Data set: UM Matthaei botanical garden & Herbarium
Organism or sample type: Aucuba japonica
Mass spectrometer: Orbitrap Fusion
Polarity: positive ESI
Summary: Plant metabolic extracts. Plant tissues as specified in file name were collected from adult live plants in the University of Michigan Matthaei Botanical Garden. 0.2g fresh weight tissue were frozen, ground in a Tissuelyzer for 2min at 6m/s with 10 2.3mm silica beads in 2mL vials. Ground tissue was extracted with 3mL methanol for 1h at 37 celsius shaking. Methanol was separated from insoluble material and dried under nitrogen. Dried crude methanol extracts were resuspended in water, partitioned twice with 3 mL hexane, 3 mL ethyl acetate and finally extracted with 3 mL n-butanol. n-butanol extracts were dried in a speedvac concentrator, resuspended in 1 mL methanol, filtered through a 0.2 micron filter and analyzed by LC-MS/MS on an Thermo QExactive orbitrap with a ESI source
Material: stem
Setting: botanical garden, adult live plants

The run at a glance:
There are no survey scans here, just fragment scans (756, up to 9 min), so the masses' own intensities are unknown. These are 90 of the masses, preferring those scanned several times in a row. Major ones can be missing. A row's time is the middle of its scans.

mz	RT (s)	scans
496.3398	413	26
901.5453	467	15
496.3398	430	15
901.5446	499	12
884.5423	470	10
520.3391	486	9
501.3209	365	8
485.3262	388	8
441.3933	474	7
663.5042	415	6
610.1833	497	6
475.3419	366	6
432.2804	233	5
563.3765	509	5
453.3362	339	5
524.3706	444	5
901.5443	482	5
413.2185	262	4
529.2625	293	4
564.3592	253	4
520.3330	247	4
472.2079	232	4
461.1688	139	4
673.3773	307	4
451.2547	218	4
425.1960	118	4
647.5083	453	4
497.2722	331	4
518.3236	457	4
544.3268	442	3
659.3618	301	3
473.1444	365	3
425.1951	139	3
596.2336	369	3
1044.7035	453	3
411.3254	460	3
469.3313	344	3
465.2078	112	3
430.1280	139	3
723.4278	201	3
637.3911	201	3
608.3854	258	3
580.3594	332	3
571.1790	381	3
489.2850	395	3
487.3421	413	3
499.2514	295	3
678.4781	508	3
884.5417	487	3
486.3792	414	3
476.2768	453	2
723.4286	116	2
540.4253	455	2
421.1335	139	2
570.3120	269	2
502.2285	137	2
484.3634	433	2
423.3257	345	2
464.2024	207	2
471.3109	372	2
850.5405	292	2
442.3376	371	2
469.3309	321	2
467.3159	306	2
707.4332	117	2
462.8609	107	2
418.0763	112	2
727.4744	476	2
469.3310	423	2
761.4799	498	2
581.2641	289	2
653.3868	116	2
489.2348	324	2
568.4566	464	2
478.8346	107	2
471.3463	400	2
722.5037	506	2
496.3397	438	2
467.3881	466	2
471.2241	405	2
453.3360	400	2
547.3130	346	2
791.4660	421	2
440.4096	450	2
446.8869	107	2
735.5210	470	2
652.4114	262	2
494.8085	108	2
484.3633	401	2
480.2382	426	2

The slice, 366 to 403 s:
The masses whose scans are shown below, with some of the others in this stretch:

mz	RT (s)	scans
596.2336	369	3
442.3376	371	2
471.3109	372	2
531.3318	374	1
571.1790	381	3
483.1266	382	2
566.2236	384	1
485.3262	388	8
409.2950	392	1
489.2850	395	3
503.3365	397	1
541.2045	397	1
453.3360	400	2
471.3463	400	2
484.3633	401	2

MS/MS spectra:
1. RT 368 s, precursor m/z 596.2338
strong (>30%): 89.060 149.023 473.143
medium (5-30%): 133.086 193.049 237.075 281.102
Ion C28H38NO13+, likely [M+NH4]+ of C28H34O13; structure open. (p = 0.99).
Ranked candidates for C28H34O13 [M+NH4]+:
  O=C(OCCOCCO)c1ccccc1C(=O)OCCOCCOC(=O)c1ccccc1C(=O)OCCOCCO: 27%
  other: 73%
Assigned peaks:
  89.060 C4H9O2+
  133.086 C6H13O3+
  149.023 C8H5O3+
  281.102 C14H17O6+

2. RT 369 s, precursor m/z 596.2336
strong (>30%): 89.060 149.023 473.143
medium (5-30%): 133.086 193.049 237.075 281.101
Ion C28H38NO13+, likely [M+NH4]+ of C28H34O13; structure open. (p = 0.99).
Ranked candidates for C28H34O13 [M+NH4]+:
  O=C(OCCOCCO)c1ccccc1C(=O)OCCOCCOC(=O)c1ccccc1C(=O)OCCOCCO: 27%
  other: 73%
Assigned peaks:
  89.060 C4H9O2+
  133.086 C6H13O3+
  149.023 C8H5O3+
  193.049 C10H9O4+
  281.101 C14H17O6+

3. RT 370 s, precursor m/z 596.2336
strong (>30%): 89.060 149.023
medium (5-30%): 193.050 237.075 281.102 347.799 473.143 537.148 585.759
Ion C28H38NO13+, likely [M+NH4]+ of C28H34O13; structure open. (p = 0.99).
Ranked candidates for C28H34O13 [M+NH4]+:
  O=C(OCCOCCO)c1ccccc1C(=O)OCCOCCOC(=O)c1ccccc1C(=O)OCCOCCO: 27%
  other: 73%
Assigned peaks:
  89.060 C4H9O2+
  149.023 C8H5O3+
  193.050 C10H9O4+
  281.102 C14H17O6+

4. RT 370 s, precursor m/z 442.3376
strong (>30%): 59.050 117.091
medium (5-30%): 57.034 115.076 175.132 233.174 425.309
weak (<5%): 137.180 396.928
Ion formula probably C21H48NO8+. Another ion of the same compound would help confirm this. (p = 0.90).
Assigned peaks:
  57.034 C3H5O+
  59.050 C3H7O+
  115.076 C6H11O2+
  117.091 C6H13O2+
  175.132 C9H19O3+

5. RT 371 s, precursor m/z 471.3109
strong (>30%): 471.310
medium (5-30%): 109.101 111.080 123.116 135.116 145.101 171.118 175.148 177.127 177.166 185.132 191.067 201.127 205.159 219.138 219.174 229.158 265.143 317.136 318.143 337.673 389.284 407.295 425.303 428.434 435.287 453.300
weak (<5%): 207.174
Ion formula C29H43O5+; adduct and structure open.

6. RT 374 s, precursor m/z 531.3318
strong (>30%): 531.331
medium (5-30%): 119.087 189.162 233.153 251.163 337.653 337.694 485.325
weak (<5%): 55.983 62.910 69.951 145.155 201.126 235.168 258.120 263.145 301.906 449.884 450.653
Ion formula probably C31H47O7+.

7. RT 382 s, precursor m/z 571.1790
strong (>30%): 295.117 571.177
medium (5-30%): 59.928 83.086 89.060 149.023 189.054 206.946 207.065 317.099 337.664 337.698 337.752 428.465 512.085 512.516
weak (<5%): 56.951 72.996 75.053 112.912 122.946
Fragments with one fitting formula: 89.060 C4H9O2+, 83.086 C6H11+. Commonly read as 89.060 (polyethylene glycol unit), though other structures fit.

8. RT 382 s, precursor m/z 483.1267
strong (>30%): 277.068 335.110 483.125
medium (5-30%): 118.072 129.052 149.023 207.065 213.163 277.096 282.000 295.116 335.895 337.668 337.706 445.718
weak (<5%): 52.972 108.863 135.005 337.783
Ion C23H24NaO10+, likely [M+Na]+ of C23H24O10; structure open. (p = 0.95).
Assigned peaks:
  129.052 C4H10NaO3+
  135.005 C5H4NaO3+
  149.023 C8H5O3+
  277.068 C12H14NaO6+
  335.110 C15H20NaO7+
  483.125 precursor

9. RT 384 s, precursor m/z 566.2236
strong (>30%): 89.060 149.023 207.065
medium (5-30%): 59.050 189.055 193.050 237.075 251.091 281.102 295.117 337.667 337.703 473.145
Ion C27H36NO12+, likely [M+NH4]+ of C27H32O12; structure open. (p = 0.96). Likely class: Carboxylic acids and derivatives.
Assigned peaks:
  59.050 C3H7O+
  89.060 C4H9O2+
  149.023 C8H5O3+
  189.055 C11H9O3+
  193.050 C10H9O4+
  207.065 C11H11O4+
  237.075 C12H13O5+
  281.102 C14H17O6+
  473.145 C24H25O10+

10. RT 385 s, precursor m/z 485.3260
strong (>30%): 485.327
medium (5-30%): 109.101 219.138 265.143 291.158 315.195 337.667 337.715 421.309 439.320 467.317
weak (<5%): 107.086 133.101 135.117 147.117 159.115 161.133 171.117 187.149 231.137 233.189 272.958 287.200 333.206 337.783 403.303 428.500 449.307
Ion formula C30H45O5+; adduct and structure open. (p = 1.00). Likely class: Prenol lipids.
Assigned peaks:
  107.086 C8H11+
  109.101 C8H13+
  133.101 C10H13+
  135.117 C10H15+
  147.117 C11H15+
  161.133 C12H17+
  171.117 C13H15+
  187.149 C14H19+
  219.138 C14H19O2+
  265.143 C15H21O4+
  287.200 C19H27O2+
  291.158 C17H23O4+
  315.195 C20H27O3+
  333.206 C20H29O4+
  403.303 C29H39O+
  421.309 C29H41O2+
  439.320 C29H43O3+
  449.307 C30H41O3+
  467.317 C30H43O4+
  485.327 precursor

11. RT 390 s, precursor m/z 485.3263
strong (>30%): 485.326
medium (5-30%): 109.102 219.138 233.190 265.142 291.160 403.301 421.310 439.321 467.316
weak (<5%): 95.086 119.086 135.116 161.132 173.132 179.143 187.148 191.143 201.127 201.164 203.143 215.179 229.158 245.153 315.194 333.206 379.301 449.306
Ion formula C30H45O5+; adduct and structure open. (p = 1.00). Likely class: Prenol lipids.
Assigned peaks:
  95.086 C7H11+
  109.102 C8H13+
  119.086 C9H11+
  135.116 C10H15+
  161.132 C12H17+
  173.132 C13H17+
  179.143 C12H19O+
  187.148 C14H19+
  191.143 C13H19O+
  201.127 C14H17O+
  201.164 C15H21+
  203.143 C14H19O+
  219.138 C14H19O2+
  229.158 C16H21O+
  233.190 C16H25O+
  245.153 C16H21O2+
  291.160 C17H23O4+
  333.206 C20H29O4+
  379.301 C27H39O+
  403.301 C29H39O+
  421.310 C29H41O2+
  439.321 C29H43O3+
  449.306 C30H41O3+
  467.316 C30H43O4+
  485.326 precursor

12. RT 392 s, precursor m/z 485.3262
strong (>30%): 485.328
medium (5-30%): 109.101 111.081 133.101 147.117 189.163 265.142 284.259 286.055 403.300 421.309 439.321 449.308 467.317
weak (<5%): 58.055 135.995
Ion formula C30H45O5+; adduct and structure open. (p = 1.00).
Assigned peaks:
  109.101 C8H13+
  111.081 C7H11O+
  133.101 C10H13+
  147.117 C11H15+
  403.300 C29H39O+
  421.309 C29H41O2+
  439.321 C29H43O3+
  449.308 C30H41O3+
  467.317 C30H43O4+
  485.328 precursor

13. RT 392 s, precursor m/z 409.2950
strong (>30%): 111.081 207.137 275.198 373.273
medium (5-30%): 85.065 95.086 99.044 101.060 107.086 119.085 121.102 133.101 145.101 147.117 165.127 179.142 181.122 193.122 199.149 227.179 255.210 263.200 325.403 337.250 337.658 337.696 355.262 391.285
Ion C24H41O5+, likely [M+H]+ of C24H40O5; structure open.

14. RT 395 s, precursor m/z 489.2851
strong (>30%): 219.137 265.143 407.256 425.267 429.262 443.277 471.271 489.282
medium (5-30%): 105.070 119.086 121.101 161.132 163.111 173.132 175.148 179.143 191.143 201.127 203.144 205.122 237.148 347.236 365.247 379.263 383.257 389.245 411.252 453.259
Fragments with one fitting formula: 173.132 C13H17+, 161.132 C12H17+, 121.101 C9H13+, 119.086 C9H11+, 105.070 C8H9+.

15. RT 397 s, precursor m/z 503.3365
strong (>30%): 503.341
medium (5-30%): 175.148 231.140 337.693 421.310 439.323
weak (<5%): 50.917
Ion formula probably C30H47O6+. (p = 0.77).
Assigned peaks:
  175.148 C13H19+
  231.140 C15H19O2+
  421.310 C29H41O2+
  439.323 C29H43O3+
  503.341 precursor

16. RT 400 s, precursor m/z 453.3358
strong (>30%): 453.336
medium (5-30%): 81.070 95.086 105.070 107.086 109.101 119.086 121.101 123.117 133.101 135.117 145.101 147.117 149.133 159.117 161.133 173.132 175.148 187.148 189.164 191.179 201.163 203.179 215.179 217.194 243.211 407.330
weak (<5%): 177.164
Ion formula C30H45O3+; adduct and structure open. (p = 1.00). Likely class: Prenol lipids.
Assigned peaks:
  81.070 C6H9+
  95.086 C7H11+
  105.070 C8H9+
  107.086 C8H11+
  109.101 C8H13+
  119.086 C9H11+
  121.101 C9H13+
  123.117 C9H15+
  133.101 C10H13+
  135.117 C10H15+
  145.101 C11H13+
  147.117 C11H15+
  149.133 C11H17+
  159.117 C12H15+
  161.133 C12H17+
  175.148 C13H19+
  177.164 C13H21+
  187.148 C14H19+
  189.164 C14H21+
  191.179 C14H23+
  203.179 C15H23+
  215.179 C16H23+
  243.211 C18H27+
  407.330 C29H43O+
  453.336 precursor

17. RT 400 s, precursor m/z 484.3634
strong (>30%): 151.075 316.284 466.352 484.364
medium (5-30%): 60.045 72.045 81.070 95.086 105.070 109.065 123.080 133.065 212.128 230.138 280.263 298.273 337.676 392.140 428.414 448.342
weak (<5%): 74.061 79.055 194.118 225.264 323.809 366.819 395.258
Ion formula C27H50NO6+; adduct and structure open. (p = 0.94).
Assigned peaks:
  60.045 C2H6NO+
  72.045 C3H6NO+
  74.061 C3H8NO+
  79.055 C6H7+
  81.070 C6H9+
  95.086 C7H11+
  105.070 C8H9+
  109.065 C7H9O+
  123.080 C8H11O+
  133.065 C9H9O+
  151.075 C9H11O2+
  194.118 C11H16NO2+
  212.128 C11H18NO3+
  230.138 C11H20NO4+
  280.263 C18H34NO+
  298.273 C18H36NO2+
  316.284 C18H38NO3+
  448.342 C27H46NO4+
  466.352 C27H48NO5+
  484.364 precursor

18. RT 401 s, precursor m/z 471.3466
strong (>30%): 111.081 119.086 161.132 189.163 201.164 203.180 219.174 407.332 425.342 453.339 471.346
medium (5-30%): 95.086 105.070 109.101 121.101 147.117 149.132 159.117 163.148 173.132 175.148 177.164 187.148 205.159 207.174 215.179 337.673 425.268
Ion formula C30H47O4+; adduct and structure open. (p = 1.00).
Assigned peaks:
  95.086 C7H11+
  105.070 C8H9+
  109.101 C8H13+
  111.081 C7H11O+
  119.086 C9H11+
  121.101 C9H13+
  147.117 C11H15+
  149.132 C11H17+
  159.117 C12H15+
  161.132 C12H17+
  163.148 C12H19+
  173.132 C13H17+
  175.148 C13H19+
  177.164 C13H21+
  187.148 C14H19+
  201.164 C15H21+
  203.180 C15H23+
  205.159 C14H21O+
  207.174 C14H23O+
  215.179 C16H23+
  219.174 C15H23O+
  407.332 C29H43O+
  425.342 C29H45O2+
  453.339 C30H45O3+
  471.346 precursor

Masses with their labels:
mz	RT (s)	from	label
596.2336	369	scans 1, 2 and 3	probably C28H34O13 [M+NH4]+
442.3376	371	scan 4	tentatively C21H48NO8+
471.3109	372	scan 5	probably C29H43O5+
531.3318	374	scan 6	tentatively C31H47O7+
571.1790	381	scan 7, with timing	probably [M+Na]+ of the molecule that gives 566.2236 (C27H32O12)
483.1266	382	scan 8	probably C23H24O10 [M+Na]+
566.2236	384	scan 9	probably C27H32O12 [M+NH4]+
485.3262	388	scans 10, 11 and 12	C30H45O5+
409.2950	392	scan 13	probably C24H40O5 [M+H]+
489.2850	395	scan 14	unlabelled
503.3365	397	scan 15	tentatively C30H47O6+
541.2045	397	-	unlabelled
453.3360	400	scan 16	C30H45O3+
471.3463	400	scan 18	C30H47O4+
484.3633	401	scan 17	C27H50NO6+

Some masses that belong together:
- At 384 s, 2 masses probably come from one molecule, C27H32O12: 566.2236 [M+NH4]+ and 571.1790 [M+Na]+.